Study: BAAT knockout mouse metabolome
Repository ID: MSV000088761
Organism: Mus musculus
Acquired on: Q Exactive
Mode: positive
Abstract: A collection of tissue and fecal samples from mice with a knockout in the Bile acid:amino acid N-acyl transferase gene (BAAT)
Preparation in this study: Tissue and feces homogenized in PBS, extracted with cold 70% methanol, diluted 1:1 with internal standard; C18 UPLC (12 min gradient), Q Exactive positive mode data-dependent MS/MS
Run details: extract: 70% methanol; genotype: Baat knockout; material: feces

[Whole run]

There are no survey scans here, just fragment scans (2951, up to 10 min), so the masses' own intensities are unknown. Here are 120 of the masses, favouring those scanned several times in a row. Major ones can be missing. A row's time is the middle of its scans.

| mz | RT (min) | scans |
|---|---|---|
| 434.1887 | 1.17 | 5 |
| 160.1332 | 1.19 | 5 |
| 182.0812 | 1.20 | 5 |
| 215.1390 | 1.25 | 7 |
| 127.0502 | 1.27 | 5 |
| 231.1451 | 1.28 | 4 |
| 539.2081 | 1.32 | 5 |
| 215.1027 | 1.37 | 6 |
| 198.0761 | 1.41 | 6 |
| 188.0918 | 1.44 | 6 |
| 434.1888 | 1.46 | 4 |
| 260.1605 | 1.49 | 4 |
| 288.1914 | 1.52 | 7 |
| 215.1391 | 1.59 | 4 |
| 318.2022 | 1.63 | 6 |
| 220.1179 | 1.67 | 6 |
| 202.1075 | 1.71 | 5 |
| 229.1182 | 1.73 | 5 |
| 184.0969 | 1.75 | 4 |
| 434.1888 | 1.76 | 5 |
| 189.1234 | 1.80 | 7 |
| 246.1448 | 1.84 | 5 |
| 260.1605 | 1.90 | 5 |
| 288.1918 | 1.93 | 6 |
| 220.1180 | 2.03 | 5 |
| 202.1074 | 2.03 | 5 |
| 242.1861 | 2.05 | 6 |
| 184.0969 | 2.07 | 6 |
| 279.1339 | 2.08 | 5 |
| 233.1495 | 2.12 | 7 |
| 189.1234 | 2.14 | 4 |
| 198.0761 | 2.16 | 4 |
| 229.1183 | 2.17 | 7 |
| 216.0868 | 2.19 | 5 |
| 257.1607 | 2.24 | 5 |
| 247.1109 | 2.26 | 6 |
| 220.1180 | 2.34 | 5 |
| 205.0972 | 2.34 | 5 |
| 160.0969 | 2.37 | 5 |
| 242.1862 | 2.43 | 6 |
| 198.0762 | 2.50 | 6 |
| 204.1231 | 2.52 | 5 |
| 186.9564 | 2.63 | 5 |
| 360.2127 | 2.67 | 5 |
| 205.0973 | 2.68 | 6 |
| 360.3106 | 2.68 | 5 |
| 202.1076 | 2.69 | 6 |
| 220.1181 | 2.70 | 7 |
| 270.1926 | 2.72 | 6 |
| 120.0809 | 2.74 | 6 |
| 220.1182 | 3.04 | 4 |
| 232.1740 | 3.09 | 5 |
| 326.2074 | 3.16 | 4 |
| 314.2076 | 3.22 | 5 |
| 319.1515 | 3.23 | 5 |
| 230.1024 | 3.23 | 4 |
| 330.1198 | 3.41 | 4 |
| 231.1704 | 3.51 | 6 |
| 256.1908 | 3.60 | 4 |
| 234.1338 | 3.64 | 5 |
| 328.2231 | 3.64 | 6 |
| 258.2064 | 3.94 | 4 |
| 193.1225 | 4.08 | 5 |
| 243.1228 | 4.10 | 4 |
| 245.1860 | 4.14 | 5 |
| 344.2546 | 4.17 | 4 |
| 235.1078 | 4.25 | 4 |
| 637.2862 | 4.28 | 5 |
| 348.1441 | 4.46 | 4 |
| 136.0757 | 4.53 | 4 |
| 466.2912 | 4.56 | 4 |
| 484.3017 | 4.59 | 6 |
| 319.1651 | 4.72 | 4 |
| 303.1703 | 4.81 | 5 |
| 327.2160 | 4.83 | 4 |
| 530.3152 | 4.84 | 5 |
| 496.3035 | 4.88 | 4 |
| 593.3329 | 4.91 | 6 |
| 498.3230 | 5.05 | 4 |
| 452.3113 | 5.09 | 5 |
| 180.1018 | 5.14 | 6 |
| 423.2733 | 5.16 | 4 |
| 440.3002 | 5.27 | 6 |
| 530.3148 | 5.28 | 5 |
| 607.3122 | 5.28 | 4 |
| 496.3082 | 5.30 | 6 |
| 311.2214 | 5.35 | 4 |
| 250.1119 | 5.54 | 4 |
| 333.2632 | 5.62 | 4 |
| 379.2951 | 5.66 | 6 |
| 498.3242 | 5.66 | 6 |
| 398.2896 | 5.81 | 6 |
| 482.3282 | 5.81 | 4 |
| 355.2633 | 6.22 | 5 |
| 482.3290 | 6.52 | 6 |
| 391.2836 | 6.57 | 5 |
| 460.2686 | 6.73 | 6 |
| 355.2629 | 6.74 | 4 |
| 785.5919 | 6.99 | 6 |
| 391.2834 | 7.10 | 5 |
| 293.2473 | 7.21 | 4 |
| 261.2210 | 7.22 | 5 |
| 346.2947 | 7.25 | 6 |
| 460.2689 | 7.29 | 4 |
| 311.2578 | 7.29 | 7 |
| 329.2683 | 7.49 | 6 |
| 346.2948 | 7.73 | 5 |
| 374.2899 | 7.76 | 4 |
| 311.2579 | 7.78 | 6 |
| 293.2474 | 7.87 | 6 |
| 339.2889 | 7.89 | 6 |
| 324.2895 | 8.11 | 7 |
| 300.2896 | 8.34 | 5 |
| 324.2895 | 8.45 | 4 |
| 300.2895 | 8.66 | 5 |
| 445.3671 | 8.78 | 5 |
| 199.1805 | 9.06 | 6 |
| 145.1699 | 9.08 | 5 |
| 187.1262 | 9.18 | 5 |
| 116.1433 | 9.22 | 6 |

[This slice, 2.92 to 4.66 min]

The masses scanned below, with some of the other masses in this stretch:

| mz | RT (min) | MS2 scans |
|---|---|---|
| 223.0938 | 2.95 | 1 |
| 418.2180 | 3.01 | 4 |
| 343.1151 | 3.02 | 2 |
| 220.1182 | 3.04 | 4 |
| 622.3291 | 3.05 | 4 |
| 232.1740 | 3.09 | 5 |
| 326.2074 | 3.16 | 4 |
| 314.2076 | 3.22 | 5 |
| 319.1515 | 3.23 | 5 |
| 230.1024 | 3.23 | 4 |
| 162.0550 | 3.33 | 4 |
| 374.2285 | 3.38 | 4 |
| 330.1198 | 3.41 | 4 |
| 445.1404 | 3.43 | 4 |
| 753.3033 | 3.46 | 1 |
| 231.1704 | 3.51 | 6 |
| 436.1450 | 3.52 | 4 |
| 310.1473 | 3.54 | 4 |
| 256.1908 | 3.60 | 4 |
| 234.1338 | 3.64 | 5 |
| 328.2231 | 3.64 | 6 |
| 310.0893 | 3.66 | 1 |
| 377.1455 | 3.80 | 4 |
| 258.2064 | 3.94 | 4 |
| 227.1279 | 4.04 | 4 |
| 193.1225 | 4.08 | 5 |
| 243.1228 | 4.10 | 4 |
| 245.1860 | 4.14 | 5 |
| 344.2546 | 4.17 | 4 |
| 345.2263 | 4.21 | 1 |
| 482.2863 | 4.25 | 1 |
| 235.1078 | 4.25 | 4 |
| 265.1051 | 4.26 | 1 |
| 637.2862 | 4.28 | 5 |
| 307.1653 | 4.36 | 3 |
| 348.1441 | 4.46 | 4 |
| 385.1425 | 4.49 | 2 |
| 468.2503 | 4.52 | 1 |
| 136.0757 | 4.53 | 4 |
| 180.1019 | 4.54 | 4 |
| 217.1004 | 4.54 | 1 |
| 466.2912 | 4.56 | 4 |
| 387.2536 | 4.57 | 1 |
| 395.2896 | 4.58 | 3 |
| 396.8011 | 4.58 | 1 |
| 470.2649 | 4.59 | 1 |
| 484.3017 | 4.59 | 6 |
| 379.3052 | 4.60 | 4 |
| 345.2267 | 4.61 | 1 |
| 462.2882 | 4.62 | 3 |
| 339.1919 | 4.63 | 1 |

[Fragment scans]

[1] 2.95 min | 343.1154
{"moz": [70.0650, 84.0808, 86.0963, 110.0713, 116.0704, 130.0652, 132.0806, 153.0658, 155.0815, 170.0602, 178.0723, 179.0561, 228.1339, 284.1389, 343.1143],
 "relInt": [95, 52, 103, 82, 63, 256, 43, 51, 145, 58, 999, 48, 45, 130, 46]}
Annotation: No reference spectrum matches. No confident formula. Fragments with one fitting formula: 155.0815 C7H11N2O2+, 153.0658 C7H9N2O2+, 130.0652 C9H8N+, 116.0704 C5H10NO2+, 110.0713 C5H8N3+, 86.0963 C5H12N+, 84.0808 C5H10N+, 70.0650 C4H8N+.

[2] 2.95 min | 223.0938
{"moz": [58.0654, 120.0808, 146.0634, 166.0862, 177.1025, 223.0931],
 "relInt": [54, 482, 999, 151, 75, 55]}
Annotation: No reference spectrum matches. No confident formula. Fragments with one fitting formula: 120.0808 C8H10N+, 58.0654 C3H8N+.

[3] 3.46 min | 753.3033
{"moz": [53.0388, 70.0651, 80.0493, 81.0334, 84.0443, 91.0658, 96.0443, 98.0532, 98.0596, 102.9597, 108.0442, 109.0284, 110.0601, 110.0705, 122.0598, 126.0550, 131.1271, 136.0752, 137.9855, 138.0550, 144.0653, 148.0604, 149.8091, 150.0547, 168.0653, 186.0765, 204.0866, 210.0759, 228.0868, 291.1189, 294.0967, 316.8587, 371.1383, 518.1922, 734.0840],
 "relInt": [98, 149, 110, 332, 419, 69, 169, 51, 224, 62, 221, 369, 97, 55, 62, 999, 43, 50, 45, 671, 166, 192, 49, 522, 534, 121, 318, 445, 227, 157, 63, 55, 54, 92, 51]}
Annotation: Tentative composition C30H49N4O18+. (p = 0.59).
Annotated peaks:
53.0388 = C4H5+
70.0651 = C4H8N+
80.0493 = C5H6N+
81.0334 = C5H5O+
84.0443 = C4H6NO+
96.0443 = C5H6NO+
98.0596 = C5H8NO+
108.0442 = C6H6NO+
109.0284 = C6H5O2+
110.0601 = C6H8NO+
110.0705 = C5H8N3+
122.0598 = C7H8NO+
126.0550 = C6H8NO2+
136.0752 = C8H10NO+
138.0550 = C7H8NO2+
144.0653 = C6H10NO3+
148.0604 = C5H10NO4+
150.0547 = C8H8NO2+
168.0653 = C8H10NO3+
186.0765 = C8H12NO4+
204.0866 = C8H14NO5+
210.0759 = C10H12NO4+
228.0868 = C10H14NO5+
291.1189 = C11H19N2O7+
294.0967 = C14H16NO6+
371.1383 = C23H19N2O3+

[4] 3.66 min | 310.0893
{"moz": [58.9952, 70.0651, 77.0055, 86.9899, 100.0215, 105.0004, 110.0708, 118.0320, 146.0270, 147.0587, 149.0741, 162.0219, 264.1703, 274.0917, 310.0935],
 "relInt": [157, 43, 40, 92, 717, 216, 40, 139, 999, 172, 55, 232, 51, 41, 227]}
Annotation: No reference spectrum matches. Candidate ion formulas, none certain: C18H16NO2S+, score 0.25.

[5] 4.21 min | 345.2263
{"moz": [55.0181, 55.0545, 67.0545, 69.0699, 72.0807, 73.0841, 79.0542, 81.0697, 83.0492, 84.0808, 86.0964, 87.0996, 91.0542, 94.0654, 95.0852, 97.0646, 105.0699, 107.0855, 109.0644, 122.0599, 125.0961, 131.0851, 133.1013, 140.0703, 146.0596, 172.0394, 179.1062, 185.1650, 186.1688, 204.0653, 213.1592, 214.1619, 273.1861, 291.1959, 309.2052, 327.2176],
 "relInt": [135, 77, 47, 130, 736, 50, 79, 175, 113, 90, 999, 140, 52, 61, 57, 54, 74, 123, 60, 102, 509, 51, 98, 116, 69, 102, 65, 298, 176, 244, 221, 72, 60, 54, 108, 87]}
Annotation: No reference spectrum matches. No confident formula. Precursor loses 2 H2O to 309.2052. Fragments with one fitting formula: 140.0703 C7H10NO2+, 133.1013 C10H13+, 131.0851 C10H11+, 125.0961 C8H13O+, 122.0599 C7H8NO+, 109.0644 C7H9O+, 107.0855 C8H11+, 105.0699 C8H9+, 97.0646 C6H9O+, 95.0852 C7H11+, 94.0654 C6H8N+, 91.0542 C7H7+, 86.0964 C5H12N+, 84.0808 C5H10N+, 83.0492 C5H7O+, 81.0697 C6H9+, 79.0542 C6H7+, 72.0807 C4H10N+, 69.0699 C5H9+, 55.0545 C4H7+, 55.0181 C3H3O+.

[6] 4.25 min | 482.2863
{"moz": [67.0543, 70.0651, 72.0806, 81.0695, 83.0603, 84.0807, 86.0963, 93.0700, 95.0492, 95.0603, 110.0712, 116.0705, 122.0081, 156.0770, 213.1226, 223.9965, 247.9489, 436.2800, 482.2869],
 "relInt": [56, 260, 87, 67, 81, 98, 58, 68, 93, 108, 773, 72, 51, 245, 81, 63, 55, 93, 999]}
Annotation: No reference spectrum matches. Candidate ion formulas, none certain: C24H40N3O7+, score 0.73. If right, neutral C24H39N3O7, [M+H]+. Assuming C24H40N3O7+: assigned product ions: 436.2800 C23H38N3O5+, 213.1226 C10H17N2O3+, 156.0770 C6H10N3O2+, 122.0081 C2H4NO5+, 116.0705 C5H10NO2+, 110.0712 C5H8N3+, 95.0603 C5H7N2+, 95.0492 C6H7O+, 93.0700 C7H9+, 86.0963 C5H12N+, 84.0807 C5H10N+, 83.0603 C4H7N2+, 81.0695 C6H9+, 72.0806 C4H10N+, 70.0651 C4H8N+, 67.0543 C5H7+. Precursor loses CH2O2 to 436.2800.

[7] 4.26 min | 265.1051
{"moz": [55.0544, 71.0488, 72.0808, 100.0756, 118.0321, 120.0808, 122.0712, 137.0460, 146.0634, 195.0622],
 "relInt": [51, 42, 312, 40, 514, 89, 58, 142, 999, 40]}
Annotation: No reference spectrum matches. No confident formula. Fragments with one fitting formula: 137.0460 C5H5N4O+, 122.0712 C6H8N3+, 120.0808 C8H10N+, 72.0808 C4H10N+, 55.0544 C4H7+.

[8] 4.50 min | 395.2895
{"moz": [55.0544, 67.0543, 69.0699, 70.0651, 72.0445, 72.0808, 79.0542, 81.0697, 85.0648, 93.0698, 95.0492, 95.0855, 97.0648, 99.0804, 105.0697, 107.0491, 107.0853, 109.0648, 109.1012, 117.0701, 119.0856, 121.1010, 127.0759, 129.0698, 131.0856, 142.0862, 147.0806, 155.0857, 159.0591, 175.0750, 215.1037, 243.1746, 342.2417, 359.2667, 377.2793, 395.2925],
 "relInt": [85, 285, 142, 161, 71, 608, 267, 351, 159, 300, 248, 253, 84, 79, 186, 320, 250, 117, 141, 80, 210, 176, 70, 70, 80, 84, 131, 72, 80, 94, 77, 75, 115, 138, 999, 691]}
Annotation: Tentative composition C22H39N2O4+. This scan alone may not settle the call. (p = 0.75).
Annotated peaks:
55.0544 = C4H7+
67.0543 = C5H7+
69.0699 = C5H9+
70.0651 = C4H8N+
72.0445 = C3H6NO+
72.0808 = C4H10N+
79.0542 = C6H7+
81.0697 = C6H9+
85.0648 = C5H9O+
93.0698 = C7H9+
95.0492 = C6H7O+
95.0855 = C7H11+
97.0648 = C6H9O+
99.0804 = C6H11O+
105.0697 = C8H9+
107.0491 = C7H7O+
107.0853 = C8H11+
109.0648 = C7H9O+
109.1012 = C8H13+
117.0701 = C9H9+
119.0856 = C9H11+
127.0759 = C7H11O2+
129.0698 = C10H9+
131.0856 = C10H11+
142.0862 = C7H12NO2+
147.0806 = C10H11O+
155.0857 = C12H11+
175.0750 = C11H11O2+
342.2417 = C22H32NO2+ loss of 2 H2O + NH3
377.2793 = C22H37N2O3+ loss of H2O
395.2925 = precursor

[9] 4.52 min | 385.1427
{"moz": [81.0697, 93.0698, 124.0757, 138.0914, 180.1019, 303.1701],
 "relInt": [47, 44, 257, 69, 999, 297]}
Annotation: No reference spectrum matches. Candidate ion formulas, none certain: C17H25N2O6S+, score 0.54. If right, neutral C17H24N2O6S, [M+H]+. Assuming C17H25N2O6S+: peaks explained: 303.1701 C17H23N2O3+, 180.1019 C10H14NO2+, 138.0914 C8H12NO+, 124.0757 C7H10NO+, 93.0698 C7H9+, 81.0697 C6H9+.

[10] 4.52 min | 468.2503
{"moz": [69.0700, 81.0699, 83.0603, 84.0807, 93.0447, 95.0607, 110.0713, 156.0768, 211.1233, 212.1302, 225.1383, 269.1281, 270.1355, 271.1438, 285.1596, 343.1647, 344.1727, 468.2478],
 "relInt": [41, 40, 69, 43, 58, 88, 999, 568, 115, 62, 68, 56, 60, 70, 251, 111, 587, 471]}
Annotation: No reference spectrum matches. No confident formula. Fragments with one fitting formula: 156.0768 C6H10N3O2+, 110.0713 C5H8N3+, 95.0607 C5H7N2+, 93.0447 C5H5N2+, 83.0603 C4H7N2+.

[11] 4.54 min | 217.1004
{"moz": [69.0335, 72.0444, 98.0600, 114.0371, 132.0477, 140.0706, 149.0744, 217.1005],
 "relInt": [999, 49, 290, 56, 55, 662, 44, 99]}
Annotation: Likely formula C9H16N2O2S ([M+H]+, ion C9H17N2O2S+). (p = 0.84). Likely class: Carboxylic acids and derivatives.
Annotated peaks:
69.0335 = C4H5O+ loss of C5H12N2OS
72.0444 = C3H6NO+ loss of C6H11NOS
98.0600 = C5H8NO+ loss of C4H9NOS
114.0371 = C5H8NS+ loss of C4H9NO2
132.0477 = C5H10NOS+ loss of C4H7NO
140.0706 = C7H10NO2+ loss of C2H7NS
149.0744 = C5H13N2OS+ loss of C4H4O
217.1005 = precursor

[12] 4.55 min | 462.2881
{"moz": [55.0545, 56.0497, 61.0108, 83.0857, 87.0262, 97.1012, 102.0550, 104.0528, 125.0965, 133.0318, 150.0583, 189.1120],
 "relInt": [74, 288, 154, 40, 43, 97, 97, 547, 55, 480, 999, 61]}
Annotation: Tentative composition C23H44NO6S+. (p = 0.72).
Annotated peaks:
55.0545 = C4H7+
56.0497 = C3H6N+
61.0108 = C2H5S+
83.0857 = C6H11+
87.0262 = C4H7S+
97.1012 = C7H13+
102.0550 = C4H8NO2+
104.0528 = C4H10NS+
125.0965 = C8H13O+
133.0318 = C5H9O2S+
150.0583 = C5H12NO2S+
189.1120 = C9H17O4+

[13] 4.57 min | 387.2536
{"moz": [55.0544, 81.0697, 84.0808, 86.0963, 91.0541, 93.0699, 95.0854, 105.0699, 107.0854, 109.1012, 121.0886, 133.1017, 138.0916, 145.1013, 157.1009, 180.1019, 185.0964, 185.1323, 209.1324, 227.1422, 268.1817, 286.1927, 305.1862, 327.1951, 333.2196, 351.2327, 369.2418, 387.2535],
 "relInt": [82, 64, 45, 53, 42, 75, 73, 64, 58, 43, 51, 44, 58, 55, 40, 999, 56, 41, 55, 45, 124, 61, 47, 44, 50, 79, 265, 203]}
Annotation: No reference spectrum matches. No confident formula. Fragments with one fitting formula: 145.1013 C11H13+, 138.0916 C8H12NO+, 107.0854 C8H11+, 105.0699 C8H9+, 95.0854 C7H11+, 93.0699 C7H9+, 86.0963 C5H12N+, 81.0697 C6H9+, 55.0544 C4H7+.

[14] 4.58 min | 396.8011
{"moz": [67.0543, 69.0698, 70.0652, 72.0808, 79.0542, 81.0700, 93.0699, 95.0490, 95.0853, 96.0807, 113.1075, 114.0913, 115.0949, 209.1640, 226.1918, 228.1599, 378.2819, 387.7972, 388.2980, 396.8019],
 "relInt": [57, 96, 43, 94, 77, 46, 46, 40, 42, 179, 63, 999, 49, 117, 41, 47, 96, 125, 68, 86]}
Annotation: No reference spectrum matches. No confident formula. Fragments with one fitting formula: 114.0913 C6H12NO+, 113.1075 C6H13N2+, 96.0807 C6H10N+, 79.0542 C6H7+, 72.0808 C4H10N+, 69.0698 C5H9+, 67.0543 C5H7+.

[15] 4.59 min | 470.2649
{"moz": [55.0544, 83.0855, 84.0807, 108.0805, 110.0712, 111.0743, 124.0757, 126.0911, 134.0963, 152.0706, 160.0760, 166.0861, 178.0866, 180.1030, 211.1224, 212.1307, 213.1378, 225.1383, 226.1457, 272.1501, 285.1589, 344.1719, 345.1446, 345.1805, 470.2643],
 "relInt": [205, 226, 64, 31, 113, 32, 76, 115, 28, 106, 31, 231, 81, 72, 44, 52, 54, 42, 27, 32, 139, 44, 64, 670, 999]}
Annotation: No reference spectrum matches. Candidate ion formulas, none certain: C26H36N3O5+, score 0.51. Assuming C26H36N3O5+: peaks explained: 345.1805 C19H25N2O4+, 345.1446 C18H21N2O5+, 285.1589 C17H21N2O2+, 272.1501 C13H22NO5+, 225.1383 C15H17N2+, 213.1378 C14H17N2+, 211.1224 C14H15N2+, 178.0866 C10H12NO2+, 166.0861 C9H12NO2+, 160.0760 C10H10NO+, 152.0706 C8H10NO2+, 134.0963 C9H12N+, 126.0911 C7H12NO+, 124.0757 C7H10NO+, 110.0712 C5H8N3+, 108.0805 C7H10N+, 84.0807 C5H10N+, 83.0855 C6H11+, 55.0544 C4H7+.

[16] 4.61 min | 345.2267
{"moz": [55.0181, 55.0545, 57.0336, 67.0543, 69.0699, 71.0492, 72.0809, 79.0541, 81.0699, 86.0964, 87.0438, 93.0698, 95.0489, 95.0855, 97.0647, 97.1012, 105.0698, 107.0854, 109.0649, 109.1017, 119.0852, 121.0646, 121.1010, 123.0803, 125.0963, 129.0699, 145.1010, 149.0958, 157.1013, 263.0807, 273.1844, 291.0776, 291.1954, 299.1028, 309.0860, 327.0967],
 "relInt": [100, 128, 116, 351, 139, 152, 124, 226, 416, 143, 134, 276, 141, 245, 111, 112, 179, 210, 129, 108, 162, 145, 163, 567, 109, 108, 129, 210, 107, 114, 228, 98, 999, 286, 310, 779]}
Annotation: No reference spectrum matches. No confident formula. Precursor loses 3 H2O to 291.1954. Fragments with one fitting formula: 157.1013 C12H13+, 145.1010 C11H13+, 129.0699 C10H9+, 125.0963 C8H13O+, 123.0803 C8H11O+, 121.0646 C8H9O+, 119.0852 C9H11+, 109.1017 C8H13+, 109.0649 C7H9O+, 107.0854 C8H11+, 105.0698 C8H9+, 97.1012 C7H13+, 97.0647 C6H9O+, 95.0855 C7H11+, 95.0489 C6H7O+, 93.0698 C7H9+, 87.0438 C4H7O2+, 86.0964 C5H12N+, 81.0699 C6H9+, 79.0541 C6H7+, 72.0809 C4H10N+, 71.0492 C4H7O+, 69.0699 C5H9+, 67.0543 C5H7+, 57.0336 C3H5O+, 55.0545 C4H7+, 55.0181 C3H3O+.

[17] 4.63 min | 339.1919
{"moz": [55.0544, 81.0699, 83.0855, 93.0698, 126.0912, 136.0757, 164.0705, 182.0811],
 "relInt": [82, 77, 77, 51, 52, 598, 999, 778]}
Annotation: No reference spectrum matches. Candidate ion formulas, none certain: C17H27N2O5+, score 0.39. Fragments with one fitting formula: 136.0757 C8H10NO+, 126.0912 C7H12NO+, 93.0698 C7H9+, 83.0855 C6H11+, 81.0699 C6H9+, 55.0544 C4H7+.

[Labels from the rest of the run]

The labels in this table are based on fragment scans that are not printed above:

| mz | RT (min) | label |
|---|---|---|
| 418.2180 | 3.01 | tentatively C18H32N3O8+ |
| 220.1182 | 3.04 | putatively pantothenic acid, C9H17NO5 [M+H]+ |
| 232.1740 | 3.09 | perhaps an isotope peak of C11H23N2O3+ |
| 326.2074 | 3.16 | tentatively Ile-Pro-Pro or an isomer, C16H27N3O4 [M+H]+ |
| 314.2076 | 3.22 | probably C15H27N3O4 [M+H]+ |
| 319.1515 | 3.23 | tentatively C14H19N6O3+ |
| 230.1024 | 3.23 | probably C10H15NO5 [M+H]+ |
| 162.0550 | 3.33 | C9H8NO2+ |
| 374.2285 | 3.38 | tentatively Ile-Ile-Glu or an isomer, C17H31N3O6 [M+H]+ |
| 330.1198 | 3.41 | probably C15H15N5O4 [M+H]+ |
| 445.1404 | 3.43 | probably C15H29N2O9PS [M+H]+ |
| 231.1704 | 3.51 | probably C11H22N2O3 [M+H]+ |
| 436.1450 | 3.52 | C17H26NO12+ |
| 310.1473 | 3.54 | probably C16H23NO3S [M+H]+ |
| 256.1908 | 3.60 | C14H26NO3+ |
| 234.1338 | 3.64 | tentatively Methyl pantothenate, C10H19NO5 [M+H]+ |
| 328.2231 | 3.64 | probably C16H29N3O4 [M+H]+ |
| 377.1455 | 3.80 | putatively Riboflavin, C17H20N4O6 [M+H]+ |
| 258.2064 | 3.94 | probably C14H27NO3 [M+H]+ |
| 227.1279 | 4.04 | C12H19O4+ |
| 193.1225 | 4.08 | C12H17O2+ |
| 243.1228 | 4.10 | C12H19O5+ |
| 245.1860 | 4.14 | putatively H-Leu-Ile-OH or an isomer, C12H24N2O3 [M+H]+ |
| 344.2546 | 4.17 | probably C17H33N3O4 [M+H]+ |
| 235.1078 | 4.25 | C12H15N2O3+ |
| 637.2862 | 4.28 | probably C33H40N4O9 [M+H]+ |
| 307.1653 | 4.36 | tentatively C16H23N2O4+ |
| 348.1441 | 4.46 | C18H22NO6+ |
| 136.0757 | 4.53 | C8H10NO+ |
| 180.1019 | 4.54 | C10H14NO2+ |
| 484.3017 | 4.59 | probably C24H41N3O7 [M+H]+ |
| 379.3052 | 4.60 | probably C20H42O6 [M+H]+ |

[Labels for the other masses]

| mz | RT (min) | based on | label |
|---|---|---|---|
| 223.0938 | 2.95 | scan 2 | unknown |
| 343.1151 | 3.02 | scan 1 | unknown |
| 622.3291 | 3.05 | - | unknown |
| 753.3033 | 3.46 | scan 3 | tentatively C30H49N4O18+ |
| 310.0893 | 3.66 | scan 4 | unknown |
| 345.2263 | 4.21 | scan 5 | unknown |
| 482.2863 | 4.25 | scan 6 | unknown |
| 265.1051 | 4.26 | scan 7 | unknown |
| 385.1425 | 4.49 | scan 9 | unknown |
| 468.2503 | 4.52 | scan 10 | unknown |
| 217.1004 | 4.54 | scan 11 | probably C9H16N2O2S [M+H]+ |
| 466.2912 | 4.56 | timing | probably [M+H-H2O]+ of the molecule that gives 484.3017 (C24H41N3O7) |
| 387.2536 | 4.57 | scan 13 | unknown |
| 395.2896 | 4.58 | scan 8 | tentatively C22H39N2O4+ |
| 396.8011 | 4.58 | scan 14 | unknown |
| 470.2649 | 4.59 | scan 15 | unknown |
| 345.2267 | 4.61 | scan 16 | unknown |
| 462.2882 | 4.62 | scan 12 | tentatively C23H44NO6S+ |
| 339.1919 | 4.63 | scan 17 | unknown |

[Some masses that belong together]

- At 4.59 min, 2 masses probably come from one molecule, C24H41N3O7: 484.3017 [M+H]+ and 466.2912 [M+H-H2O]+.